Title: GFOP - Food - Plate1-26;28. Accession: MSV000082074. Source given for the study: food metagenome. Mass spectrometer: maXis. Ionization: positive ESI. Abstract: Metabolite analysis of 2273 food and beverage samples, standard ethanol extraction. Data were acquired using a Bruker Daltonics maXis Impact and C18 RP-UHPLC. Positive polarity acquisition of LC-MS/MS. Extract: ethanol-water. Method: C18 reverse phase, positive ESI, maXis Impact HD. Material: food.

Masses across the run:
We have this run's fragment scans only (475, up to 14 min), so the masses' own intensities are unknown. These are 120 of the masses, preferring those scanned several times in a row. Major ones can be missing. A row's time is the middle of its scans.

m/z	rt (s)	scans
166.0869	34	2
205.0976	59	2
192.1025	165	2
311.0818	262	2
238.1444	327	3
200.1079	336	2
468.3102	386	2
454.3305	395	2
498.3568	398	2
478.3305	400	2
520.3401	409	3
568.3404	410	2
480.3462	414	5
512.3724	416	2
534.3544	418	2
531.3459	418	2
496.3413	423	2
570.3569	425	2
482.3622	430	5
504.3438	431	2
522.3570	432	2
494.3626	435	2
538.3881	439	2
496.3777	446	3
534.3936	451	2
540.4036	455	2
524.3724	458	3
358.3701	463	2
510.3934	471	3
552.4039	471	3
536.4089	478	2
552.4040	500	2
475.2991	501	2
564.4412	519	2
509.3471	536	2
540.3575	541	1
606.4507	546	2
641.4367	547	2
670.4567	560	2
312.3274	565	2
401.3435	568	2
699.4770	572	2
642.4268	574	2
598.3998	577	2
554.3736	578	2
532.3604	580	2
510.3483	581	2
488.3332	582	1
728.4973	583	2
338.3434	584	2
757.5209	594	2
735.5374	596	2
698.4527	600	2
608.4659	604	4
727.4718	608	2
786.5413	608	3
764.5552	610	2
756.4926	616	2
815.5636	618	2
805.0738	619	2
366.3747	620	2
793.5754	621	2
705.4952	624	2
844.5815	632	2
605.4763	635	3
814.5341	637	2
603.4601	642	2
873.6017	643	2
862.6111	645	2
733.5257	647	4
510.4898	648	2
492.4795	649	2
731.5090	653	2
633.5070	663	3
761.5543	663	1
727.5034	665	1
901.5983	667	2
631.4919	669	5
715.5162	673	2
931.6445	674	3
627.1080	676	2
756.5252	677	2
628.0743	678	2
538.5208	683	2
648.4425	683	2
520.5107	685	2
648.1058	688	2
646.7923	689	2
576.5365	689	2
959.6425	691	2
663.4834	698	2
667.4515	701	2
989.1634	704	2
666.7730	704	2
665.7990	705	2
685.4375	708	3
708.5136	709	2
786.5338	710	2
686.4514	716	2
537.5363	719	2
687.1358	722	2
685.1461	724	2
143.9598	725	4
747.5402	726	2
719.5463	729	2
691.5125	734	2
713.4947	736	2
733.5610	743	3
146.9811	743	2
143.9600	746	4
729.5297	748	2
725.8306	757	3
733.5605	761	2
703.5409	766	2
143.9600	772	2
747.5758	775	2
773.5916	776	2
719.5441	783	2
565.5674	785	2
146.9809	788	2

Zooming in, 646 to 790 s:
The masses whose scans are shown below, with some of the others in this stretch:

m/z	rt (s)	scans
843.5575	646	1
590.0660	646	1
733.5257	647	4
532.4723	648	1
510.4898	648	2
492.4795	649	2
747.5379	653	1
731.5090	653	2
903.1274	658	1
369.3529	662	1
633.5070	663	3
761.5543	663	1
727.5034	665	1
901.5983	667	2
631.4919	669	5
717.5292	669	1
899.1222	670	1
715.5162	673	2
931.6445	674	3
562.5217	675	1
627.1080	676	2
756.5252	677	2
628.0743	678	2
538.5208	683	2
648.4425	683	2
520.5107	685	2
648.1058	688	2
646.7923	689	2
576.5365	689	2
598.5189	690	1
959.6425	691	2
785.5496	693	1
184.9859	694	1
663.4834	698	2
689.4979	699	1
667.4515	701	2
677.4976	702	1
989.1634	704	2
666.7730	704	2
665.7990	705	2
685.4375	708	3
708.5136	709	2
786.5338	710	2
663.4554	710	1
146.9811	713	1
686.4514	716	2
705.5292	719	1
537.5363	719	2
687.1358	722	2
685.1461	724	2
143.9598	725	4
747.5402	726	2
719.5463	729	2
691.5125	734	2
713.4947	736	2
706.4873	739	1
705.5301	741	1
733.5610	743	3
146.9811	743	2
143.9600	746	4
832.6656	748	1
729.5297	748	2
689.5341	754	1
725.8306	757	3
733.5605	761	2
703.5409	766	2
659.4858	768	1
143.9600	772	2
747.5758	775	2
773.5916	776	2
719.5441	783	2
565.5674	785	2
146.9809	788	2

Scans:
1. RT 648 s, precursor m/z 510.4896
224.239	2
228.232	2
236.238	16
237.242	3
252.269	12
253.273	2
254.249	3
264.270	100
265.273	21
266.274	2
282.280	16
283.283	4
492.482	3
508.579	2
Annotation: [M+H]+ of Cer 18:1;O2/14:0, C32H63NO3 (rule-based lipid annotation).
Fragment ions: 282.280 C18H36NO+ | 264.270 C18H34N+ | 252.269 C17H34N+ | 236.238 C16H30N+

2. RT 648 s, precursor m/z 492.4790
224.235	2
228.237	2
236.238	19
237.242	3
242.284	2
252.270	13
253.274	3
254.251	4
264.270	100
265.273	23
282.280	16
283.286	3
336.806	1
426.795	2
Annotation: Appears at about the same time as scan 1, and the two masses fit one molecule, C32H63NO3, as [M+H]+ there and [M+H-H2O]+ here. Level 3: Cer 18:1;O2/14:0 | C32H63NO3 | [M+H-H2O]+.
Fragment ions: 282.280 C18H36NO+ | 264.270 C18H34N+ | 252.270 C17H34N+ | 236.238 C16H30N+

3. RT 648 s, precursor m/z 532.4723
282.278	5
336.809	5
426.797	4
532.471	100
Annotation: Elutes with scan 1, and together they fit one molecule, C32H63NO3, as [M+H]+ there and [M+Na]+ here. That would make the ion C32H63NNaO3+.

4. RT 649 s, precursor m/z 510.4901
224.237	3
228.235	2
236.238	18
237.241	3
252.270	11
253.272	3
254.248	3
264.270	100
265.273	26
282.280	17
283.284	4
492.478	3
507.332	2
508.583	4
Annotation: Level 3: Cer 18:1;O2/14:0 | C32H63NO3 | [M+H]+.
Fragment ions: 282.280 C18H36NO+ | 264.270 C18H34N+ | 252.270 C17H34N+ | 236.238 C16H30N+

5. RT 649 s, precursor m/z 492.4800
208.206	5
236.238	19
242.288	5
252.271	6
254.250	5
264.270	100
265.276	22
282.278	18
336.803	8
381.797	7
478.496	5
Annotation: Appears at about the same time as scan 1, and together they fit one molecule, C32H63NO3, as [M+H]+ there and [M+H-H2O]+ here. ceramide; Cer 18:1;O2/14:0; C32H63NO3; [M+H-H2O]+. Double-bond positions are not determined.
Fragment ions: 264.270 C18H34N+ | 254.250 C16H32NO+ | 252.271 C17H34N+ | 236.238 C16H30N+ | 208.206 C14H26N+

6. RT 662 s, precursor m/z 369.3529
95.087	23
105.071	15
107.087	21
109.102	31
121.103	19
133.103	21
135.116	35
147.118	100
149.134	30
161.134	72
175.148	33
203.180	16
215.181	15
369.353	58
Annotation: Ion formula C27H45+; adduct and structure open. (p = 0.98). Likely class: Steroids and steroid derivatives. A better scan would help confirm this.
Fragment ions: 369.353 precursor | 215.181 C16H23+ | 203.180 C15H23+ | 161.134 C12H17+ | 149.134 C11H17+ | 147.118 C11H15+ | 109.102 C8H13+ | 107.087 C8H11+ | 105.071 C8H9+ | 95.087 C7H11+
Structure candidates, most likely first: Cholestan-3-One, CC(C)CCCC(C)C1CCC2C3CCC4CC(=O)CCC4(C)C3CCC12C as [M+H-H2O]+: 16% | 5-beta-cholestan-3-beta,6-beta-diol, CC(C)CCCC(C)C1CCC2C3CC(O)C4CC(O)CCC4(C)C3CCC12C as [M+H-2H2O]+: 6% | 5beta-cholestane-3alpha,7alpha-diol, CC(C)CCCC(C)C1CCC2C3C(O)CC4CC(O)CCC4(C)C3CCC12C as [M+H-2H2O]+: 6% | 5alpha-Hydroxycholesterol, CC(C)CCCC(C)C1CCC2C3CCC4(O)CC(O)CCC4(C)C3CCC12C as [M+H-2H2O]+: 5% | CC(C)CCCC(C)C1CCC2C3CCC4CC(O)CC(O)C4(C)C3CCC12C as [M+H-2H2O]+: 5% | not listed: 62%

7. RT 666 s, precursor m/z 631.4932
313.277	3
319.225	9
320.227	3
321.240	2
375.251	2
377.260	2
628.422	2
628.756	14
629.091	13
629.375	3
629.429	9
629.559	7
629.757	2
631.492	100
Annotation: Best ion formula, uncertain: C37H68NaO6+.

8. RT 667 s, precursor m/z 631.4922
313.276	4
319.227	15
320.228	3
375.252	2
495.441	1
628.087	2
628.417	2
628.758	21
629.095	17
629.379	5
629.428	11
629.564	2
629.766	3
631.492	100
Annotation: Best ion formula, uncertain: C37H68NaO6+.

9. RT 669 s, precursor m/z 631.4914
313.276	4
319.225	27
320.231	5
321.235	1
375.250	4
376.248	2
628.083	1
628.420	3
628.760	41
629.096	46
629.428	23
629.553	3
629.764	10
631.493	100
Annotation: Best ion formula, uncertain: C37H68NaO6+.

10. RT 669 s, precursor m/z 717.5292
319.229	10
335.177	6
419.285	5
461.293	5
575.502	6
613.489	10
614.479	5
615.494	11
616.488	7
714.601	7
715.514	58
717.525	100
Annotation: Best ion formula, uncertain: C39H75NO8P+. The selected precursor is its M+1 isotope peak.

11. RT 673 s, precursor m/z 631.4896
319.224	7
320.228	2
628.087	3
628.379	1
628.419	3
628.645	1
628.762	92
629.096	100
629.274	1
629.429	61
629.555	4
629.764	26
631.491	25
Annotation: Best ion formula, uncertain: C37H68NaO6+. Much of the strong signal is not assigned to this ion.

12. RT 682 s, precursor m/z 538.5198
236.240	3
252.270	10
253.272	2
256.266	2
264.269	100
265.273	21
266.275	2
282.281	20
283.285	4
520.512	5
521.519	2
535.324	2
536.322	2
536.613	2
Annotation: ceramide; Cer 18:1;O2/16:0; C34H67NO3; [M+H]+. Double-bond positions are not determined.
Fragment ions: 520.512 C34H66NO2+ loss of H2O | 282.281 C18H36NO+ | 264.269 C18H34N+ | 252.270 C17H34N+

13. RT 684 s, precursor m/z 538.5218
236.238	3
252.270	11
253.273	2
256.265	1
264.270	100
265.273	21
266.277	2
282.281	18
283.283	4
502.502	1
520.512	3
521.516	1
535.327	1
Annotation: [M+H]+ of Cer 18:1;O2/16:0, C34H67NO3 (rule-based lipid annotation). Double-bond positions are not determined.
Fragment ions: 282.281 C18H36NO+ | 264.270 C18H34N+ | 252.270 C17H34N+

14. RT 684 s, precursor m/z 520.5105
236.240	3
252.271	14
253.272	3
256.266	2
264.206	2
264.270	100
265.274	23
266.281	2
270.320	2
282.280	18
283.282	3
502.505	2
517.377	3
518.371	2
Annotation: Appears at about the same time as scan 12, and together they fit one molecule, C34H67NO3, as [M+H]+ there and [M+H-H2O]+ here. The fragments point to ceramide: Cer 18:1;O2/16:0, C34H67NO3, [M+H-H2O]+.
Fragment ions: 282.280 C18H36NO+ | 264.270 C18H34N+ | 252.271 C17H34N+

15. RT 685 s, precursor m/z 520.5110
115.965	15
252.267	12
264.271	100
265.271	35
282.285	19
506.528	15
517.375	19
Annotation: Comes out with scan 12, and together they fit one molecule, C34H67NO3, as [M+H]+ there and [M+H-H2O]+ here. ceramide; Cer 18:1;O2/16:0; C34H67NO3; [M+H-H2O]+.
Fragment ions: 264.271 C18H34N+

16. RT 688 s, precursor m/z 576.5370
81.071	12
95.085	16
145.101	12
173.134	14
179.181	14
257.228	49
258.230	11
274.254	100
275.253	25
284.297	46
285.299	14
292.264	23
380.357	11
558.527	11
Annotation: Likely formula C37H69NO3 ([M+H]+, ion C37H70NO3+). (p = 0.96). Likely class: Sphingolipids.
Fragment ions: 558.527 C37H68NO2+ loss of H2O | 292.264 C19H34NO+ | 284.297 C18H38NO+ | 274.254 C19H32N+ | 257.228 C19H29+ | 179.181 C13H23+ | 173.134 C13H17+ | 95.085 C7H11+

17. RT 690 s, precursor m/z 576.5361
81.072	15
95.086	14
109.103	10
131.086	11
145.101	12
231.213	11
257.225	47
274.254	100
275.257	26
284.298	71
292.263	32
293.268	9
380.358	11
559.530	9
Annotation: Fragments with one fitting formula: 131.086 C10H11+, 95.086 C7H11+. Formula: undetermined. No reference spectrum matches.

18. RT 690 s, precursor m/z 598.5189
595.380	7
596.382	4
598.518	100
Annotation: Appears at about the same time as scan 16, and the two masses fit one molecule, C37H69NO3, as [M+H]+ there and [M+Na]+ here. The ion is then C37H69NNaO3+.

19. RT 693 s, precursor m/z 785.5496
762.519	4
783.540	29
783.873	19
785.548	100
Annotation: Best ion formula, uncertain: C42H78N2O9P+. A better scan would help confirm this.

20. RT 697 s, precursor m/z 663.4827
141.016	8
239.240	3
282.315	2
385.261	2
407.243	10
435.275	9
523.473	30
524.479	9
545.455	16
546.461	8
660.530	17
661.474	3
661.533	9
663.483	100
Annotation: Best ion formula, uncertain: C37H68NaO8+. (p = 0.61).
Fragment ions: 663.483 precursor | 545.455 C33H62NaO4+ | 435.275 C23H40NaO6+ | 407.243 C21H36NaO6+ | 385.261 C21H37O6+ | 239.240 C16H31O+ | 141.016 C4H6NaO4+

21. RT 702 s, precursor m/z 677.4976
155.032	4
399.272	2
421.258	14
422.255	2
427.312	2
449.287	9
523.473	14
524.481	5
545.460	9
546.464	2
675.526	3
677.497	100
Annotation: Best ion formula, uncertain: C38H70NaO8+.
Fragment ions: 677.497 precursor | 421.258 C22H38NaO6+ | 399.272 C20H40NaO6+ | 155.032 C5H8NaO4+

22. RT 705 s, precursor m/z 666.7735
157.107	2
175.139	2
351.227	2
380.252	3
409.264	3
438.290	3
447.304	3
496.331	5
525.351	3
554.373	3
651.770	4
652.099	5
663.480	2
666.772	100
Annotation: Likely inorganic or metal-containing ion. A better scan would help confirm this. (p = 0.78)

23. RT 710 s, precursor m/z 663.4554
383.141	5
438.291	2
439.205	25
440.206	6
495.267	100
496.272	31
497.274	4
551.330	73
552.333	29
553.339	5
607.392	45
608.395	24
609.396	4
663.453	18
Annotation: Level 2: Tris(2,4-di-tert-butylphenyl)phosphate | C42H63O4P | [M+H]+ | CC(C)(C)c1ccc(OP(=O)(Oc2ccc(C(C)(C)C)cc2C(C)(C)C)Oc2ccc(C(C)(C)C)cc2C(C)(C)C)c(C(C)(C)C)c1.
Fragment ions: 663.453 precursor | 607.392 C38H56O4P+ loss of C4H8 | 551.330 C34H48O4P+ | 495.267 C30H40O4P+ | 439.205 C26H32O4P+ | 383.141 C22H24O4P+

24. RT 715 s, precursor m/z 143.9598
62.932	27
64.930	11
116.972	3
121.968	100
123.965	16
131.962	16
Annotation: Likely inorganic or metal-containing ion. (p = 0.80)

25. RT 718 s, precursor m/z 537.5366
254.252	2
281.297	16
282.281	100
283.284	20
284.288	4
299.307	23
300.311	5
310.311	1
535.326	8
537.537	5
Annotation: [M+H]+ of C34H68N2O2; a weak lead is N-[2-(hexadecanoylamino)ethyl]hexadecanamide, CCCCCCCCCCCCCCCC(=O)NCCNC(=O)CCCCCCCCCCCCCCC or something close to it. (p = 0.68). Likely class: Fatty Acyls.
Fragment ions: 537.537 precursor | 299.307 C18H39N2O+ | 282.281 C18H36NO+ | 281.297 C18H37N2+

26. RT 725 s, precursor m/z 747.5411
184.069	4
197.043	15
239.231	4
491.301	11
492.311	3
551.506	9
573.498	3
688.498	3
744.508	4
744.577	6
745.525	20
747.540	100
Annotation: Best ion formula, uncertain: C42H76NaO9+.

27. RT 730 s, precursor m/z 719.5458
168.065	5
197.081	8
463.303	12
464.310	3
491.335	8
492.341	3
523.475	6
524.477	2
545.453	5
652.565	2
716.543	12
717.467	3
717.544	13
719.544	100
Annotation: Best ion formula, uncertain: C41H76NaO8+. A better scan would help confirm this.

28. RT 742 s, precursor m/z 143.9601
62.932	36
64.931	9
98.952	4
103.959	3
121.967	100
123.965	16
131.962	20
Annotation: Likely inorganic or metal-containing ion. (p = 0.80)

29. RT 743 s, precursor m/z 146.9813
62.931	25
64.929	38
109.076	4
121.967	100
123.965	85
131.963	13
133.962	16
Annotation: Likely inorganic or metal-containing ion. (p = 0.80)

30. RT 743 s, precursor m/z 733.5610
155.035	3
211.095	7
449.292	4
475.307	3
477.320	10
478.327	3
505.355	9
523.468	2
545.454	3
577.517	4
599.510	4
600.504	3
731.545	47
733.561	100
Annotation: Best ion formula, uncertain: C42H78NaO8+.

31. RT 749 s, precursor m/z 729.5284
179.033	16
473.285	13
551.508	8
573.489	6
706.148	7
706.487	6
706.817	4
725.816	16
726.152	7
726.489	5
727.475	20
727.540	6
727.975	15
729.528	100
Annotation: Best ion formula, uncertain: C42H74NaO8+.

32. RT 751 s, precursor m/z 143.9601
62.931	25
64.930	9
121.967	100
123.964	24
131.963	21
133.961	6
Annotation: Likely inorganic or metal-containing ion. (p = 0.80)

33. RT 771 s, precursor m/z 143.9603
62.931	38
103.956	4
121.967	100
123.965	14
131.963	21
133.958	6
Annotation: Likely inorganic or metal-containing ion. (p = 0.80)

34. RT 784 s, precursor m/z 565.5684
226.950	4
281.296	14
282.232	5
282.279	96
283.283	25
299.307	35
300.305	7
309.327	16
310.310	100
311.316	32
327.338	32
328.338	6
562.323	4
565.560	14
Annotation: Best ion formula, uncertain: C36H73N2O2+. The call may need more than this one scan.

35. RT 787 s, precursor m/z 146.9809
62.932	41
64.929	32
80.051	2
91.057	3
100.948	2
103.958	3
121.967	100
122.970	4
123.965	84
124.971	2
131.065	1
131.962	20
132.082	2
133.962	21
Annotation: Likely inorganic or metal-containing ion. (p = 0.80)

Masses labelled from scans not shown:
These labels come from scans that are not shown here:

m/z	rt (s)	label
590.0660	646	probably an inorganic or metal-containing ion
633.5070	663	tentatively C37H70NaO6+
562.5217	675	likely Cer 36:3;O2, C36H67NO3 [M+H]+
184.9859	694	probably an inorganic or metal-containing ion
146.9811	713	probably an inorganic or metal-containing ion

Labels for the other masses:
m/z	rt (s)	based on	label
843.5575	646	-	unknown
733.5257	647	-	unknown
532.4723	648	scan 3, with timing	probably [M+Na]+ of the molecule that gives 510.4898 (Cer 18:1;O2/14:0)
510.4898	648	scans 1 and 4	Cer 18:1;O2/14:0, C32H63NO3 [M+H]+
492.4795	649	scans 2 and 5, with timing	probably [M+H-H2O]+ of the molecule that gives 510.4898 (Cer 18:1;O2/14:0)
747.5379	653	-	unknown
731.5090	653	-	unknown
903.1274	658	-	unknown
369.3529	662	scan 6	probably C27H45+
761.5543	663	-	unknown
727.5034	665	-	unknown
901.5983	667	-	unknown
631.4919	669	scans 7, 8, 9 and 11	tentatively C37H68NaO6+
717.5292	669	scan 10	perhaps an isotope peak of C39H75NO8P+
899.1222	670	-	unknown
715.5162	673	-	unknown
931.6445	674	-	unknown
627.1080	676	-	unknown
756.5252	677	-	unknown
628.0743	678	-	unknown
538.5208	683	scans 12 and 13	Cer 18:1;O2/16:0, C34H67NO3 [M+H]+
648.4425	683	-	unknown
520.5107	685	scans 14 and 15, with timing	probably [M+H-H2O]+ of the molecule that gives 538.5208 (Cer 18:1;O2/16:0)
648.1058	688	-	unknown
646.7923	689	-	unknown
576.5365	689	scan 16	probably C37H69NO3 [M+H]+
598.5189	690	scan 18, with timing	probably [M+Na]+ of the molecule that gives 576.5365 (C37H69NO3)
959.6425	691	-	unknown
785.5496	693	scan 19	tentatively C42H78N2O9P+
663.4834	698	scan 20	tentatively C37H68NaO8+
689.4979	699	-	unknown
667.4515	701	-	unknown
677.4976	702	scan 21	tentatively C38H70NaO8+
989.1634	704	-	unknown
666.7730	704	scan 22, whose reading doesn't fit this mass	unknown
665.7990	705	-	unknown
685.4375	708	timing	probably [M+Na]+ of the molecule that gives 663.4554 (putatively Tris(2,4-di-tert-butylphenyl)phosphate), usually a lab contaminant
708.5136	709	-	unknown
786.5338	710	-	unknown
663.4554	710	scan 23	putatively Tris(2,4-di-tert-butylphenyl)phosphate, C42H63O4P [M+H]+, usually a lab contaminant
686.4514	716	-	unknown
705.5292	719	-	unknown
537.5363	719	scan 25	tentatively N-[2-(hexadecanoylamino)ethyl]hexadecanamide or an isomer, C34H68N2O2 [M+H]+, usually a lab contaminant
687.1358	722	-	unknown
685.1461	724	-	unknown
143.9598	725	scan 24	probably an inorganic or metal-containing ion
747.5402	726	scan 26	tentatively C42H76NaO9+
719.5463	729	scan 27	tentatively C41H76NaO8+
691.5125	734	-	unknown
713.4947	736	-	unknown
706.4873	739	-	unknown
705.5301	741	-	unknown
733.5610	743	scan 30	tentatively C42H78NaO8+
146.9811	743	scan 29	probably an inorganic or metal-containing ion
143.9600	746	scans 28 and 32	probably an inorganic or metal-containing ion
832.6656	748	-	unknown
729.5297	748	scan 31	tentatively C42H74NaO8+
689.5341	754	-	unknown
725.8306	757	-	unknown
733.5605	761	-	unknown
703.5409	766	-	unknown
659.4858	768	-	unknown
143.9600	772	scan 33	probably an inorganic or metal-containing ion
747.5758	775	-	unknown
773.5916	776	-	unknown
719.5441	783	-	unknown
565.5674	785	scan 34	tentatively C36H73N2O2+
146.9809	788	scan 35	probably an inorganic or metal-containing ion

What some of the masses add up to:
- At 648 s, 3 masses probably come from one molecule, Cer 18:1;O2/14:0 (C32H63NO3): 510.4898 [M+H]+, 532.4723 [M+Na]+ and 492.4795 [M+H-H2O]+.
- At 683 s, 2 masses probably come from one molecule, Cer 18:1;O2/16:0 (C34H67NO3): 538.5208 [M+H]+ and 520.5107 [M+H-H2O]+.
- At 689 s, 2 masses probably come from one molecule, C37H69NO3: 576.5365 [M+H]+ and 598.5189 [M+Na]+.
- At 710 s, 2 masses probably come from one molecule, putatively Tris(2,4-di-tert-butylphenyl)phosphate (C42H63O4P), usually a lab contaminant: 663.4554 [M+H]+ and 685.4375 [M+Na]+.